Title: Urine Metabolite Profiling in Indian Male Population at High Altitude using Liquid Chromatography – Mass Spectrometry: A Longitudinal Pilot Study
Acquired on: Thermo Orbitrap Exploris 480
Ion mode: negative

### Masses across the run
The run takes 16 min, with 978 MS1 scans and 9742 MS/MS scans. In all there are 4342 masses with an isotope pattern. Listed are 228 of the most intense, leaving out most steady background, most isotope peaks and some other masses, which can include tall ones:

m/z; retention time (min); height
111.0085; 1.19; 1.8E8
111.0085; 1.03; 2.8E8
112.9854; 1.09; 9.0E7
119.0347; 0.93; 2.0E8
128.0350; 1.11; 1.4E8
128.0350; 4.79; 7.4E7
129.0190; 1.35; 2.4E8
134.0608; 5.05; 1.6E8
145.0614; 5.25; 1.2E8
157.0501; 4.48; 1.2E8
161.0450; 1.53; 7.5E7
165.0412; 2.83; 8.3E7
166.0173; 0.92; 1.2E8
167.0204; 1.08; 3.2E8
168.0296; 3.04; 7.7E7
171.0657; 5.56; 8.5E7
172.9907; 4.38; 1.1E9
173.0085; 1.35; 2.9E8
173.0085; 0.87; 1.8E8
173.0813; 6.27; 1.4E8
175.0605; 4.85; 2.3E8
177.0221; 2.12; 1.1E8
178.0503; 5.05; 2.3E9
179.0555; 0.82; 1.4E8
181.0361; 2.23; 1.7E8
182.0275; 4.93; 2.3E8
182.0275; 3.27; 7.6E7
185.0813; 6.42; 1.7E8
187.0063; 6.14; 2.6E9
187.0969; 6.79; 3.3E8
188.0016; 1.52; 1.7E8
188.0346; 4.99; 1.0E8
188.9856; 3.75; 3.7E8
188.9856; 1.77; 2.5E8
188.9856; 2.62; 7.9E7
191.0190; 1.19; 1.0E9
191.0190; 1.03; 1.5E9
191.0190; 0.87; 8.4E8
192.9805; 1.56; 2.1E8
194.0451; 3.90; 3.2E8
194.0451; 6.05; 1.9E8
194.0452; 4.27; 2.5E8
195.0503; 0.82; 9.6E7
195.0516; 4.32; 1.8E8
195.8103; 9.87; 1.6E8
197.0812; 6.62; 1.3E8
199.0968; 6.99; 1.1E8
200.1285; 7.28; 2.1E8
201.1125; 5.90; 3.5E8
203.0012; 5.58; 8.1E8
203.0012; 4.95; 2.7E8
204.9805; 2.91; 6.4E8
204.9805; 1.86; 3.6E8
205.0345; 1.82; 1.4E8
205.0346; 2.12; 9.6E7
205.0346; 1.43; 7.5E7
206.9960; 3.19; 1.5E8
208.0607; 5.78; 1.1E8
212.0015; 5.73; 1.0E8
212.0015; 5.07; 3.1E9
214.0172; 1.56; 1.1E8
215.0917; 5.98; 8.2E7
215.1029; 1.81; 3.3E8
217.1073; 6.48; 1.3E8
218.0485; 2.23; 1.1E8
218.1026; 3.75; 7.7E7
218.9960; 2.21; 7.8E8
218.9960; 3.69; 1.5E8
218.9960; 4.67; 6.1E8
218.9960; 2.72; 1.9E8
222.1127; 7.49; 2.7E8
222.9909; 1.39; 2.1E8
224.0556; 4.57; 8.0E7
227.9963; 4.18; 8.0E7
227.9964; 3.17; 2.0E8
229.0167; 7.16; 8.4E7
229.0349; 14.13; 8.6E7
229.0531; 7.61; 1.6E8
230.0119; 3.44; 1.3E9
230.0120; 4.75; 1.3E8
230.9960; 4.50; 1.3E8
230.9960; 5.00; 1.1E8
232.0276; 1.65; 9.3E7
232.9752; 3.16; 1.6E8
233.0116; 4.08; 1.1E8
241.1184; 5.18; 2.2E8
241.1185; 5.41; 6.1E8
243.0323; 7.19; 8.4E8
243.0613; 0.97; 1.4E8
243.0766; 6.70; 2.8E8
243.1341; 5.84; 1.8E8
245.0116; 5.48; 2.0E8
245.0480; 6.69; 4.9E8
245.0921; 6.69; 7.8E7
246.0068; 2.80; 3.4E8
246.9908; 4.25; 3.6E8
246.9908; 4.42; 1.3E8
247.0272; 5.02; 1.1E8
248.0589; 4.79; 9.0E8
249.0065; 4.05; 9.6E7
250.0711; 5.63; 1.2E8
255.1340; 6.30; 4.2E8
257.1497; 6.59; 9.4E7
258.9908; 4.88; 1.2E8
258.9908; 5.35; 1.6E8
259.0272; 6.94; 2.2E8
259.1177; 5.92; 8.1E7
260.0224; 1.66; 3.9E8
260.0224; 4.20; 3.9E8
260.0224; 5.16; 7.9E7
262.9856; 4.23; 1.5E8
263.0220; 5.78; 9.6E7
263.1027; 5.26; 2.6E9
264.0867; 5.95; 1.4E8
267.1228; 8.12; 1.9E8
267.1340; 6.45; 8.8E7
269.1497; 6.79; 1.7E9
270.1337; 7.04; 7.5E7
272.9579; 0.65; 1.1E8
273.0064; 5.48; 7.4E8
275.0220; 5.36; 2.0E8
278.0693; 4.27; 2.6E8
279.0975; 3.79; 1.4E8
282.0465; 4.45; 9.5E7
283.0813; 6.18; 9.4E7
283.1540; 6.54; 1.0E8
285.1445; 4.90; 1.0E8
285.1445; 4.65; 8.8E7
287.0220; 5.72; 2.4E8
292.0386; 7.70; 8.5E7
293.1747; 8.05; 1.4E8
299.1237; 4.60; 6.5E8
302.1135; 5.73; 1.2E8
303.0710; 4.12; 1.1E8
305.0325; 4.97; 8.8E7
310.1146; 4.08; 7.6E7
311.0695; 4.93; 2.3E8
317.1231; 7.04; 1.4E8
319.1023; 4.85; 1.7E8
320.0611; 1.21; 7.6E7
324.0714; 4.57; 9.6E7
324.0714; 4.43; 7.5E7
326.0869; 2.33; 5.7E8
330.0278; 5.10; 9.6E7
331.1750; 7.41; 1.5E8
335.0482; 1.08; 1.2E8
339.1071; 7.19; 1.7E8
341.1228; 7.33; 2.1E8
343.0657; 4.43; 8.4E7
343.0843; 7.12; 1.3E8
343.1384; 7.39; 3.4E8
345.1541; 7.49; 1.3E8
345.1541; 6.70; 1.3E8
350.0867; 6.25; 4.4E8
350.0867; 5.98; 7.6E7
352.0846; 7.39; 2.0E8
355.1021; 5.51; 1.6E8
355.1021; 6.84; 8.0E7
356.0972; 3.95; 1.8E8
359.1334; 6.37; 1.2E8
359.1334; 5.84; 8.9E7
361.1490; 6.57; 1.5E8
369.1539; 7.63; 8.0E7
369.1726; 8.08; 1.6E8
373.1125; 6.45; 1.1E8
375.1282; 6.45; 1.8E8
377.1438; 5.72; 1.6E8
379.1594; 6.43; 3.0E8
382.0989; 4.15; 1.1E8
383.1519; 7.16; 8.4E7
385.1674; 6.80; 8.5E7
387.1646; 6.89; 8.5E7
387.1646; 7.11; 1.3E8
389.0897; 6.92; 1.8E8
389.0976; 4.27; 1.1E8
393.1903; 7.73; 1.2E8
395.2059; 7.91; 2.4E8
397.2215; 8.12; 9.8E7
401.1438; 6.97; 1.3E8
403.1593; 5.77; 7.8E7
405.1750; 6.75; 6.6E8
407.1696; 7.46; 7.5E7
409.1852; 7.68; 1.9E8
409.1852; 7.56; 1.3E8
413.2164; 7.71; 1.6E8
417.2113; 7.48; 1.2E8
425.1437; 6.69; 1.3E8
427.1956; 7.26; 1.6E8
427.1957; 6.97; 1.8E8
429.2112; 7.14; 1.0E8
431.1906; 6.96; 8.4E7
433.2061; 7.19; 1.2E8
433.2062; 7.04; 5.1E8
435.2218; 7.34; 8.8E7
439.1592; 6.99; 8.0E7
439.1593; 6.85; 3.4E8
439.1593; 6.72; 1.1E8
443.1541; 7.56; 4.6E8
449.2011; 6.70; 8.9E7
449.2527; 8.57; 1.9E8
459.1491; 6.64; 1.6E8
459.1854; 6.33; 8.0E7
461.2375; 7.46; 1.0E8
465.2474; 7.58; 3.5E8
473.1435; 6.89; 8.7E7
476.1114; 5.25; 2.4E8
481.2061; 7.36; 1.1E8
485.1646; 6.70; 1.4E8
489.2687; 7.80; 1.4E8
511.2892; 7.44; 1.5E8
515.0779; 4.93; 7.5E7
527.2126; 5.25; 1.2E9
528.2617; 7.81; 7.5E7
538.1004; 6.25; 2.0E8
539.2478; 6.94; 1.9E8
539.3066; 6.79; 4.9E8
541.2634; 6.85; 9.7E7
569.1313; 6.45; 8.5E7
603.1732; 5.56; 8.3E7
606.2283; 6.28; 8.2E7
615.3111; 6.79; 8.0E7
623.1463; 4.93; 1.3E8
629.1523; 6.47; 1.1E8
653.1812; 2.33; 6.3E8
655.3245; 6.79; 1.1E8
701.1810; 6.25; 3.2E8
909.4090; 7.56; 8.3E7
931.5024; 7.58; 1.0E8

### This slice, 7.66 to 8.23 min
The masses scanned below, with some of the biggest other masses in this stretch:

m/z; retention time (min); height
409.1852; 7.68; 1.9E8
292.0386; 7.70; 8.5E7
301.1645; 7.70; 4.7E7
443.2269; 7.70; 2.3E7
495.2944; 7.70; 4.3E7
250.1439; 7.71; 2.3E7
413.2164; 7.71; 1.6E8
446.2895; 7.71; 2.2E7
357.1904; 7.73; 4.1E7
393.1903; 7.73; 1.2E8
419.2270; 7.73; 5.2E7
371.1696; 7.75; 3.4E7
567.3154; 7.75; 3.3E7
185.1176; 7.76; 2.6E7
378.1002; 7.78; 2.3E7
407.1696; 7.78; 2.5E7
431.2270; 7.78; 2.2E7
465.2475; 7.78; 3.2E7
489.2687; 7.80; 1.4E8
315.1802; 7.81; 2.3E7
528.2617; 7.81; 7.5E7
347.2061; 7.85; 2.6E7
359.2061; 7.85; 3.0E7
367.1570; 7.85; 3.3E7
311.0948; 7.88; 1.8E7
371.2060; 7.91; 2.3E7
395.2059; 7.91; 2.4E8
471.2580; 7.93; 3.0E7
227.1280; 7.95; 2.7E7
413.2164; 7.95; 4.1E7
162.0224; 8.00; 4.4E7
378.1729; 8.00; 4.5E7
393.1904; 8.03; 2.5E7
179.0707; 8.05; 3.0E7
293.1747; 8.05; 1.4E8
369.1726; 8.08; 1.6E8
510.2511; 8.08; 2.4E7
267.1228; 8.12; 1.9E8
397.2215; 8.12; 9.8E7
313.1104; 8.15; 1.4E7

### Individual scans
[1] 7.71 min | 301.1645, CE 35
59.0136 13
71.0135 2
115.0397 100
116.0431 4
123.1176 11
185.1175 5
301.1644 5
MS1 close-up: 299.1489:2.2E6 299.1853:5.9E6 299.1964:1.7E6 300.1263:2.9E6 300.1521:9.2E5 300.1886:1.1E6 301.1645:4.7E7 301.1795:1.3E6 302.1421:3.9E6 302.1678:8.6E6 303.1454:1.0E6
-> Likely formula C15H26O6 ([M-H]-, ion C15H25O6-).
Peak assignments:
- 59.0136 C2H3O2-
- 115.0397 C5H7O3-
- 123.1176 C9H15-
- 185.1175 C10H17O3-
- 301.1644 C15H25O6- precursor

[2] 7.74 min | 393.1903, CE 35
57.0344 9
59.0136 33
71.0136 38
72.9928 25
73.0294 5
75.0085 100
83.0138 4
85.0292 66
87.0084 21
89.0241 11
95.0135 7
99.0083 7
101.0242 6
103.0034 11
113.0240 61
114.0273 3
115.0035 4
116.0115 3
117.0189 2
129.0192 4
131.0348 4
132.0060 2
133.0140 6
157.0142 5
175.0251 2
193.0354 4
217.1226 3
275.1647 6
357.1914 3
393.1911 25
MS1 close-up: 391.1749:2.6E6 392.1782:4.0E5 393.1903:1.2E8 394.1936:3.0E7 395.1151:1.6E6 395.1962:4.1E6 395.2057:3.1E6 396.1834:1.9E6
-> Likely formula C21H30O7 ([M-H]-, ion C21H29O7-).
Peak assignments:
- 57.0344 C3H5O-
- 59.0136 C2H3O2-
- 71.0136 C3H3O2-
- 72.9928 C2HO3-
- 73.0294 C3H5O2-
- 75.0085 C2H3O3-
- 85.0292 C4H5O2-
- 87.0084 C3H3O3-
- 89.0241 C3H5O3-
- 95.0135 C5H3O2-
- 99.0083 C4H3O3-
- 101.0242 C4H5O3-
- 103.0034 C3H3O4-
- 113.0240 C5H5O3-
- 115.0035 C4H3O4-
- 131.0348 C5H7O4-
- 133.0140 C4H5O5-
- 157.0142 C6H5O5-
- 193.0354 C6H9O7-
- 275.1647 C17H23O3-
- 393.1911 C21H29O7- precursor

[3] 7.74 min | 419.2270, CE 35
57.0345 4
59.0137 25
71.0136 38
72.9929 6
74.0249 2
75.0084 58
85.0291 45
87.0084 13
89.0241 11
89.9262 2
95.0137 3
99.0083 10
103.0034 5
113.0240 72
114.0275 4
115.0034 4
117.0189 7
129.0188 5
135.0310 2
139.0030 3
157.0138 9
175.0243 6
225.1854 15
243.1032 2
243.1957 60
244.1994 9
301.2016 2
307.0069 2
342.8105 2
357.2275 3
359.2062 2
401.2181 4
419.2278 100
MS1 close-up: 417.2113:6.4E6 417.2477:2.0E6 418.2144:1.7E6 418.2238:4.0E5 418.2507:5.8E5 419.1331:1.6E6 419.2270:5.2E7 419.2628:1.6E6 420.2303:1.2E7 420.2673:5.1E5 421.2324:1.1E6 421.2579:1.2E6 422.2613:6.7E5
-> Likely formula C20H36O9 ([M-H]-, ion C20H35O9-). Class: Fatty Acyls.
Peak assignments:
- 57.0345 C3H5O-
- 59.0137 C2H3O2-
- 71.0136 C3H3O2-
- 72.9929 C2HO3-
- 75.0084 C2H3O3-
- 85.0291 C4H5O2-
- 87.0084 C3H3O3-
- 89.0241 C3H5O3-
- 95.0137 C5H3O2-
- 99.0083 C4H3O3-
- 103.0034 C3H3O4-
- 113.0240 C5H5O3-
- 115.0034 C4H3O4-
- 117.0189 C4H5O4-
- 129.0188 C5H5O4-
- 157.0138 C6H5O5-
- 175.0243 C6H7O6-
- 225.1854 C14H25O2-
- 243.1957 C14H27O3-
- 419.2278 C20H35O9- precursor

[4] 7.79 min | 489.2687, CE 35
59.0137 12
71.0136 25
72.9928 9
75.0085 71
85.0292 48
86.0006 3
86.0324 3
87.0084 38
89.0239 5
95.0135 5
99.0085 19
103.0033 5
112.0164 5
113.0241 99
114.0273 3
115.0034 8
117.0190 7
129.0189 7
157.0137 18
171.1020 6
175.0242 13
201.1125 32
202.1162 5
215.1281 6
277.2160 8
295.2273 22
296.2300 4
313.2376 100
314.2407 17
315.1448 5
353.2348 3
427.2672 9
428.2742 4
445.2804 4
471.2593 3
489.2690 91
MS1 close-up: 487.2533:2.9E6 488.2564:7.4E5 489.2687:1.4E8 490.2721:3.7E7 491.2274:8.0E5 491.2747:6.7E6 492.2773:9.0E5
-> Likely formula C24H42O10 ([M-H]-, ion C24H41O10-). Class: Fatty Acyls.
Peak assignments:
- 59.0137 C2H3O2-
- 71.0136 C3H3O2-
- 72.9928 C2HO3-
- 75.0085 C2H3O3-
- 85.0292 C4H5O2-
- 87.0084 C3H3O3-
- 89.0239 C3H5O3-
- 95.0135 C5H3O2-
- 99.0085 C4H3O3-
- 103.0033 C3H3O4-
- 113.0241 C5H5O3-
- 115.0034 C4H3O4-
- 117.0190 C4H5O4-
- 129.0189 C5H5O4-
- 157.0137 C6H5O5-
- 171.1020 C9H15O3-
- 175.0242 C6H7O6-
- 201.1125 C10H17O4-
- 215.1281 C11H19O4-
- 277.2160 C18H29O2-
- 295.2273 C18H31O3-
- 313.2376 C18H33O4-
- 315.1448 C15H23O7-
- 489.2690 C24H41O10- precursor
Chance of each structure for C24H42O10 [M-H]-:
- 9-Hydroxy-10-O-glucuronoside-12Z-octadecenoate, CCCCCC=CCC(OC1OC(C(=O)O)C(O)C(O)C1O)C(O)CCCCCCCC(=O)O 0.11
- 12-Hydroxy-13-O-glucuronoside-octadec-9Z-enoate, CCCCCC(O)C(CC=CCCCCCCCC(=O)O)OC1OC(C(=O)O)C(O)C(O)C1O 0.08
- 10-Hydroxy-octadec-12Z-enoate-9-glucuronide, CCCCCC=CCC(O)C(CCCCCCCC(=O)O)OC1OC(C(=O)O)C(O)C(O)C1O 0.07
- 12-O-Glucuronoside-13-hydroxyoctadec-9Z-enoate, CCCCCC(OC1OC(C(=O)O)C(O)C(O)C1O)C(O)CC=CCCCCCCCC(=O)O 0.03
- other 0.71

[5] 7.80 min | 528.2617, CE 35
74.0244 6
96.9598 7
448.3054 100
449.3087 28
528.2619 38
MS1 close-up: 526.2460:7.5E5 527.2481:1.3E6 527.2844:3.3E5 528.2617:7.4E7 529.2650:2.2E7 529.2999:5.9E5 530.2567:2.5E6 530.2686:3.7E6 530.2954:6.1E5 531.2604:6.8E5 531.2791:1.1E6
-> Likely formula C26H43NO8S ([M-H]-, ion C26H42NO8S-). Class: Steroids and steroid derivatives.
Peak assignments:
- 74.0244 C2H4NO2-
- 96.9598 HO4S-
- 448.3054 C26H42NO5- (SO3 lost)
- 528.2619 C26H42NO8S- precursor
Chance of each structure for C26H43NO8S [M-H]-:
- CC(CCC(=O)NCC(=O)O)C1CCC2C3C(O)CC4CC(OS(=O)(=O)O)CCC4(C)C3CCC12C 0.17
- other 0.83

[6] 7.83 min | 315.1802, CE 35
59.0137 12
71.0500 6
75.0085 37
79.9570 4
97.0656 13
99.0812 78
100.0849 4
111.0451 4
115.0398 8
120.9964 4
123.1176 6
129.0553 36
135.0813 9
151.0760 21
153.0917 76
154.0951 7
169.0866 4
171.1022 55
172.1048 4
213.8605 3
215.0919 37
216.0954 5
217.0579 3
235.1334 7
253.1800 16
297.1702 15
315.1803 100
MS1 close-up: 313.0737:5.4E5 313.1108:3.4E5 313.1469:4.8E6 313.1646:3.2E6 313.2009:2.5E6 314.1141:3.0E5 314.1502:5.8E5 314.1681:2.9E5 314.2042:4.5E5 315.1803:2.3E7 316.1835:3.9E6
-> Likely formula C16H28O6 ([M-H]-, ion C16H27O6-).
Peak assignments:
- 59.0137 C2H3O2-
- 71.0500 C4H7O-
- 75.0085 C2H3O3-
- 97.0656 C6H9O-
- 99.0812 C6H11O-
- 111.0451 C6H7O2-
- 115.0398 C5H7O3-
- 123.1176 C9H15-
- 129.0553 C6H9O3-
- 135.0813 C9H11O-
- 151.0760 C9H11O2-
- 153.0917 C9H13O2-
- 169.0866 C9H13O3-
- 171.1022 C9H15O3-
- 215.0919 C10H15O5-
- 235.1334 C14H19O3-
- 253.1800 C15H25O3- (CH2O3 lost)
- 297.1702 C16H25O5- (H2O lost)
- 315.1803 C16H27O6- precursor

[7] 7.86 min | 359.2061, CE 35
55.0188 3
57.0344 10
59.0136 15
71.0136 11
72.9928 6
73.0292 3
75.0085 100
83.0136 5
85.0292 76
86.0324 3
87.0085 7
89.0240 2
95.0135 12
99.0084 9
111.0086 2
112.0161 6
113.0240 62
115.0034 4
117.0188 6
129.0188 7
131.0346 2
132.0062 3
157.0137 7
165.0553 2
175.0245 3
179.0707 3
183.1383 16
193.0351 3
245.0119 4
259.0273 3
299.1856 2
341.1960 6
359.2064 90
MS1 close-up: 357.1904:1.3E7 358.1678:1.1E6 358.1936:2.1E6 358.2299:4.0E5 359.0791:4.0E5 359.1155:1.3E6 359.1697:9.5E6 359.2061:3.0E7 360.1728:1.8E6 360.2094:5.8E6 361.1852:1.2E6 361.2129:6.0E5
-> Ion formula C18H31O7-; adduct and structure open.
Peak assignments:
- 57.0344 C3H5O-
- 59.0136 C2H3O2-
- 71.0136 C3H3O2-
- 72.9928 C2HO3-
- 75.0085 C2H3O3-
- 83.0136 C4H3O2-
- 85.0292 C4H5O2-
- 87.0085 C3H3O3-
- 95.0135 C5H3O2-
- 99.0084 C4H3O3-
- 113.0240 C5H5O3-
- 117.0188 C4H5O4-
- 129.0188 C5H5O4-
- 157.0137 C6H5O5-
- 183.1383 C11H19O2-
- 341.1960 C18H29O6- (H2O lost)
- 359.2064 C18H31O7- precursor

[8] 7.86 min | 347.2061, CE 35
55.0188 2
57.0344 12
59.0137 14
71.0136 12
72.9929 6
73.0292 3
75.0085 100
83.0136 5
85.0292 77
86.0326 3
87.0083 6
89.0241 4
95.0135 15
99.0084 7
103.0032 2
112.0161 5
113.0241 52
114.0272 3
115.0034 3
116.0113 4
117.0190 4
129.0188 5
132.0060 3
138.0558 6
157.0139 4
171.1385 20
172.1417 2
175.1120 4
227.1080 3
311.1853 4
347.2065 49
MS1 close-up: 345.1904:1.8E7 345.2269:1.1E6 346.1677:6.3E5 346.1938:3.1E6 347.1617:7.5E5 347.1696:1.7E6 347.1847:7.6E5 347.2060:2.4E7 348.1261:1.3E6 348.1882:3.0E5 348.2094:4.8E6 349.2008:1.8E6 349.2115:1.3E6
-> Ion formula C17H31O7-; adduct and structure open.
Peak assignments:
- 57.0344 C3H5O-
- 59.0137 C2H3O2-
- 71.0136 C3H3O2-
- 72.9929 C2HO3-
- 75.0085 C2H3O3-
- 83.0136 C4H3O2-
- 85.0292 C4H5O2-
- 87.0083 C3H3O3-
- 95.0135 C5H3O2-
- 99.0084 C4H3O3-
- 113.0241 C5H5O3-
- 129.0188 C5H5O4-
- 157.0139 C6H5O5-
- 171.1385 C10H19O2-
- 175.1120 C12H15O-
- 311.1853 C17H27O5- (2 H2O lost)
- 347.2065 C17H31O7- precursor

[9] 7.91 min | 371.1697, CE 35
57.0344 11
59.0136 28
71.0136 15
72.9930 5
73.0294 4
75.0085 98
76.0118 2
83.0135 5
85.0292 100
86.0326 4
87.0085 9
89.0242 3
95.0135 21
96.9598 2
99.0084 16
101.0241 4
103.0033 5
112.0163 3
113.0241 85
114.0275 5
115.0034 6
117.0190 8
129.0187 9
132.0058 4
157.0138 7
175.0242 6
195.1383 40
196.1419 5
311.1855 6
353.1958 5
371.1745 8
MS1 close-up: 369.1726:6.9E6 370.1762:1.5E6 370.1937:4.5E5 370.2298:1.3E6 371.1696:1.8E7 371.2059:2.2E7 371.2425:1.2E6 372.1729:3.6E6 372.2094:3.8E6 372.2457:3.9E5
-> Ion formula C18H27O8-; adduct and structure open. Class: Organooxygen compounds.
Peak assignments:
- 57.0344 C3H5O-
- 59.0136 C2H3O2-
- 71.0136 C3H3O2-
- 72.9930 C2HO3-
- 73.0294 C3H5O2-
- 75.0085 C2H3O3-
- 83.0135 C4H3O2-
- 85.0292 C4H5O2-
- 87.0085 C3H3O3-
- 95.0135 C5H3O2-
- 99.0084 C4H3O3-
- 103.0033 C3H3O4-
- 113.0241 C5H5O3-
- 115.0034 C4H3O4-
- 117.0190 C4H5O4-
- 129.0187 C5H5O4-
- 157.0138 C6H5O5-
- 175.0242 C6H7O6-
- 195.1383 C12H19O2-

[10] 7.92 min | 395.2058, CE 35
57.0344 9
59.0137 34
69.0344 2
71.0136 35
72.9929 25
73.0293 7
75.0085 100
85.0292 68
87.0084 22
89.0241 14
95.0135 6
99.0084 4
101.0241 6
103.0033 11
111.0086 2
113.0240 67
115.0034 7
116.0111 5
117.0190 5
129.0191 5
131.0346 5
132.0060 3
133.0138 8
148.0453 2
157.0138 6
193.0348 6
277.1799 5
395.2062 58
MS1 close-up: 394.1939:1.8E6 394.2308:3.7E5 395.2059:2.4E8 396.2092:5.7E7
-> Likely formula C21H32O7 ([M-H]-, ion C21H31O7-).
Peak assignments:
- 57.0344 C3H5O-
- 59.0137 C2H3O2-
- 71.0136 C3H3O2-
- 72.9929 C2HO3-
- 73.0293 C3H5O2-
- 75.0085 C2H3O3-
- 85.0292 C4H5O2-
- 87.0084 C3H3O3-
- 89.0241 C3H5O3-
- 95.0135 C5H3O2-
- 99.0084 C4H3O3-
- 101.0241 C4H5O3-
- 103.0033 C3H3O4-
- 113.0240 C5H5O3-
- 115.0034 C4H3O4-
- 117.0190 C4H5O4-
- 129.0191 C5H5O4-
- 131.0346 C5H7O4-
- 133.0138 C4H5O5-
- 157.0138 C6H5O5-
- 193.0348 C6H9O7-
- 277.1799 C17H25O3-
- 395.2062 C21H31O7- precursor

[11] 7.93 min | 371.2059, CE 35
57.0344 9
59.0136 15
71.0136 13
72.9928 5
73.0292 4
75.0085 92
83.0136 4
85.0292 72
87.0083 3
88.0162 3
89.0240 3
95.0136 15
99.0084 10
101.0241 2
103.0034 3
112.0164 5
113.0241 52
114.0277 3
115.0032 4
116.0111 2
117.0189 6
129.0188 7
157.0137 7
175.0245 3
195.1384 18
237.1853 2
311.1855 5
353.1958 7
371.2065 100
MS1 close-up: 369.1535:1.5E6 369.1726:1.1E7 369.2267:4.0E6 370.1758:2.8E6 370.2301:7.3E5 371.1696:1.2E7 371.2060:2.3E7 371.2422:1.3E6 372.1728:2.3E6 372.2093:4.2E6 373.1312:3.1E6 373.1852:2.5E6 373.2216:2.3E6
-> Ion formula C19H31O7-; adduct and structure open.
Peak assignments:
- 57.0344 C3H5O-
- 59.0136 C2H3O2-
- 71.0136 C3H3O2-
- 72.9928 C2HO3-
- 73.0292 C3H5O2-
- 75.0085 C2H3O3-
- 83.0136 C4H3O2-
- 85.0292 C4H5O2-
- 95.0136 C5H3O2-
- 99.0084 C4H3O3-
- 113.0241 C5H5O3-
- 115.0032 C4H3O4-
- 117.0189 C4H5O4-
- 129.0188 C5H5O4-
- 157.0137 C6H5O5-
- 195.1384 C12H19O2-
- 311.1855 C17H27O5- (C2H4O2 lost)
- 353.1958 C19H29O6- (H2O lost)
- 371.2065 C19H31O7- precursor

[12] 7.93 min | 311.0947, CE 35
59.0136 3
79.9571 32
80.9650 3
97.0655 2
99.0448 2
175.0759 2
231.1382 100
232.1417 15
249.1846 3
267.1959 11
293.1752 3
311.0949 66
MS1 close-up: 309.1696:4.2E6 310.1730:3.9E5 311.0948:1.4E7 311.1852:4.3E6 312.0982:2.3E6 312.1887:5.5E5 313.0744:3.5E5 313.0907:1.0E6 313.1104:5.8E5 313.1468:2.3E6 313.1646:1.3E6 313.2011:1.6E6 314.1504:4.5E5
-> Likely formula C15H20O5S ([M-H]-, ion C15H19O5S-).
Peak assignments:
- 231.1382 C15H19O2- (SO3 lost)
- 311.0949 C15H19O5S- precursor

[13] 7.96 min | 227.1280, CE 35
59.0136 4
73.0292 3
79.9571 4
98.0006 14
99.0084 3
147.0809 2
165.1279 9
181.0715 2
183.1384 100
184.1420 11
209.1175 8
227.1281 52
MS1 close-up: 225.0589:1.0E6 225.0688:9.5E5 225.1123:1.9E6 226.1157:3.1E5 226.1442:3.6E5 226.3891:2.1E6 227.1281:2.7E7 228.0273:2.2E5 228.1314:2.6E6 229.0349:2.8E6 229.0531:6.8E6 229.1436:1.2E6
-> Likely formula C12H20O4 ([M-H]-, ion C12H19O4-). Class: Fatty Acyls.
Peak assignments:
- 98.0006 C4H2O3-•
- 165.1279 C11H17O- (CH2O3 lost)
- 183.1384 C11H19O2- (CO2 lost)
- 209.1175 C12H17O3- (H2O lost)
- 227.1281 C12H19O4- precursor

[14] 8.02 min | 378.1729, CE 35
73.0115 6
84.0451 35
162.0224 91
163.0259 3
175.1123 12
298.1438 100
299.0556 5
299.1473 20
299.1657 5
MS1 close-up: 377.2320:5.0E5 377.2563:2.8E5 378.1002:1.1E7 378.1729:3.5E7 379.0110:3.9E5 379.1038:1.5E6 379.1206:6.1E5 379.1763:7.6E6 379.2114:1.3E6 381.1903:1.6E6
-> Formula only (level 4): C20H29NO4S, [M-H]-.
Peak assignments:
- 73.0115 C3H5S-
- 84.0451 C4H6NO-
- 162.0224 C5H8NO3S-
- 175.1123 C12H15O-
- 298.1438 C18H20NO3-

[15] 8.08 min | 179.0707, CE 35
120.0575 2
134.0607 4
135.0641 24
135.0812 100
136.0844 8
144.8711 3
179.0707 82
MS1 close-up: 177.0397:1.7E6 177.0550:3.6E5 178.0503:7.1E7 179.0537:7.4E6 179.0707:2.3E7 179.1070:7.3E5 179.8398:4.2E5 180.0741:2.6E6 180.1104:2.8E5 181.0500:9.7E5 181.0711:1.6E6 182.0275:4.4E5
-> Likely formula C10H12O3 ([M-H]-, ion C10H11O3-).
Peak assignments:
- 135.0812 C9H11O- (CO2 lost)
- 179.0707 C10H11O3- precursor

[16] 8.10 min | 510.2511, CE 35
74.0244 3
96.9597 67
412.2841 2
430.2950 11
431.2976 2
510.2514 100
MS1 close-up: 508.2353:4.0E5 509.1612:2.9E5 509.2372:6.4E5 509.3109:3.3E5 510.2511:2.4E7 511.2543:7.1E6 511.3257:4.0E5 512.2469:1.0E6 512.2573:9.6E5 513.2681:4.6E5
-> Likely formula C26H41NO7S ([M-H]-, ion C26H40NO7S-). Class: Steroids and steroid derivatives.
Peak assignments:
- 74.0244 C2H4NO2-
- 96.9597 HO4S-
- 430.2950 C26H40NO4- (SO3 lost)
- 510.2514 C26H40NO7S- precursor
Chance of each structure for C26H41NO7S [M-H]-:
- CC(CCC(=O)NCC(=O)O)C1CCC2C3CC=C4CC(OS(=O)(=O)O)CCC4(C)C3CCC12C 0.49
- other 0.51

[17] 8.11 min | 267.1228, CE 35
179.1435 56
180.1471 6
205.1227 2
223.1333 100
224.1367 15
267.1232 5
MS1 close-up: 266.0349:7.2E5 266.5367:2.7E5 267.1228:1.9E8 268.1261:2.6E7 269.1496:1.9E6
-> Likely formula C14H20O5 ([M-H]-, ion C14H19O5-).
Peak assignments:
- 179.1435 C12H19O- (C2O4 lost)
- 223.1333 C13H19O3- (CO2 lost)
- 267.1232 C14H19O5- precursor
Chance of each structure for C14H20O5 [M-H]-:
- CCCCCc1oc(CCC(=O)O)c(C(=O)O)c1C 0.45
- 2-(2-carboxyethyl)-4,5-dipropylfuran-3-carboxylic acid, CCCc1oc(CCC(=O)O)c(C(=O)O)c1CCC 0.04
- other 0.51

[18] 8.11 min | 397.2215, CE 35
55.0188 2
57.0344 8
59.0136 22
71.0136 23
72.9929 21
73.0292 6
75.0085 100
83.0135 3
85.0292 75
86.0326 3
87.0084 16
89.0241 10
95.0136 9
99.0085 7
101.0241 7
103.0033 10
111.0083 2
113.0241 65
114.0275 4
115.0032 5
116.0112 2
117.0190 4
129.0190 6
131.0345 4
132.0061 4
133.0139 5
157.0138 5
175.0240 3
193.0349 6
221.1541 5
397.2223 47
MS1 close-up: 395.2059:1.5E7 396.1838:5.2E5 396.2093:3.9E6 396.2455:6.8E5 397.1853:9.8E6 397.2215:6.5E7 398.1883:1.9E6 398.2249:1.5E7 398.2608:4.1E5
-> Likely formula C21H34O7 ([M-H]-, ion C21H33O7-).
Peak assignments:
- 57.0344 C3H5O-
- 59.0136 C2H3O2-
- 71.0136 C3H3O2-
- 72.9929 C2HO3-
- 73.0292 C3H5O2-
- 75.0085 C2H3O3-
- 85.0292 C4H5O2-
- 87.0084 C3H3O3-
- 89.0241 C3H5O3-
- 95.0136 C5H3O2-
- 99.0085 C4H3O3-
- 101.0241 C4H5O3-
- 103.0033 C3H3O4-
- 113.0241 C5H5O3-
- 115.0032 C4H3O4-
- 129.0190 C5H5O4-
- 131.0345 C5H7O4-
- 133.0139 C4H5O5-
- 157.0138 C6H5O5-
- 193.0349 C6H9O7-
- 221.1541 C14H21O2-
- 397.2223 C21H33O7- precursor
Chance of each structure for C21H34O7 [M-H]-:
- CC1=CC(OC2OC(C(=O)O)C(O)C(O)C2O)C2C(C)CCC(C(C)C)C2C1 0.09
- CC(C)=CCCC(C)=CCCC(C)=CCOC1OC(C(=O)O)C(O)C(O)C1O 0.04
- other 0.87

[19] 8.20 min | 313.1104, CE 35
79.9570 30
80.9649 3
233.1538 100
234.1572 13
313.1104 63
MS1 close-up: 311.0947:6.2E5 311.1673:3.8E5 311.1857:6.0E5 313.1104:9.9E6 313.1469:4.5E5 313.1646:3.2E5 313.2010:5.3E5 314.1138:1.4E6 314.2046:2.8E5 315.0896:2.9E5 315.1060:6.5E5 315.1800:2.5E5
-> Likely formula C15H22O5S ([M-H]-, ion C15H21O5S-).
Peak assignments:
- 233.1538 C15H21O2- (SO3 lost)
- 313.1104 C15H21O5S- precursor

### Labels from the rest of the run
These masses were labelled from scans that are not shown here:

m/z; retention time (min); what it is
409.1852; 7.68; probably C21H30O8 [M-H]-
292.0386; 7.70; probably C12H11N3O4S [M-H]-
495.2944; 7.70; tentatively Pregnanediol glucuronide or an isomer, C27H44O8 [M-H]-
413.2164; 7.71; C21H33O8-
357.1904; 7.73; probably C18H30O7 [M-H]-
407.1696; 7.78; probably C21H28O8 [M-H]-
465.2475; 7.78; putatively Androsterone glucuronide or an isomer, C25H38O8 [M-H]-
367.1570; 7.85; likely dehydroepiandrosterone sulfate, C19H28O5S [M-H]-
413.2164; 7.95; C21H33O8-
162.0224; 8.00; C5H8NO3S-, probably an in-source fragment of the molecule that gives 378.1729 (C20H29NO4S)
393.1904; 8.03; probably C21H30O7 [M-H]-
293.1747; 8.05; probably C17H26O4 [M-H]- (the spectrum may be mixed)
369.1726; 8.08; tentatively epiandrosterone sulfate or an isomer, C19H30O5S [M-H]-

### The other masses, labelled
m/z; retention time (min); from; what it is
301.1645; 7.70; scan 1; probably C15H26O6 [M-H]-
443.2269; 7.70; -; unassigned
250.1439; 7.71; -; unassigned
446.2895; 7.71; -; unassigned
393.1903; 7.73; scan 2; probably C21H30O7 [M-H]-
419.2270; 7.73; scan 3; probably C20H36O9 [M-H]-
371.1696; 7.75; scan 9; C18H27O8-
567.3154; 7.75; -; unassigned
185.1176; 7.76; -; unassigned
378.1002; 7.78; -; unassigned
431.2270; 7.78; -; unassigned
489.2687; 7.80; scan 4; probably C24H42O10 [M-H]-
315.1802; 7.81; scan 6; probably C16H28O6 [M-H]-
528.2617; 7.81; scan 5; probably C26H43NO8S [M-H]-
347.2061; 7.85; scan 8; C17H31O7-
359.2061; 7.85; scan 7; C18H31O7-
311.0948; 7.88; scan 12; probably C15H20O5S [M-H]-
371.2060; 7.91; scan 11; C19H31O7-
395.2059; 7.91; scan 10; probably C21H32O7 [M-H]-
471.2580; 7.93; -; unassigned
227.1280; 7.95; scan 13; probably C12H20O4 [M-H]-
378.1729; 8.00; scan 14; probably C20H29NO4S [M-H]-
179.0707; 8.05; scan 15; probably C10H12O3 [M-H]-
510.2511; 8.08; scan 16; probably C26H41NO7S [M-H]-
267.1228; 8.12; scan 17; probably C14H20O5 [M-H]-
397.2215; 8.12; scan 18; probably C21H34O7 [M-H]-
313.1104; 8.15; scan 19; probably C15H22O5S [M-H]-

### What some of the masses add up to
- At 8.00 min, 2 masses probably come from one molecule, C20H29NO4S: 378.1729 [M-H]- and 162.0224 fragment.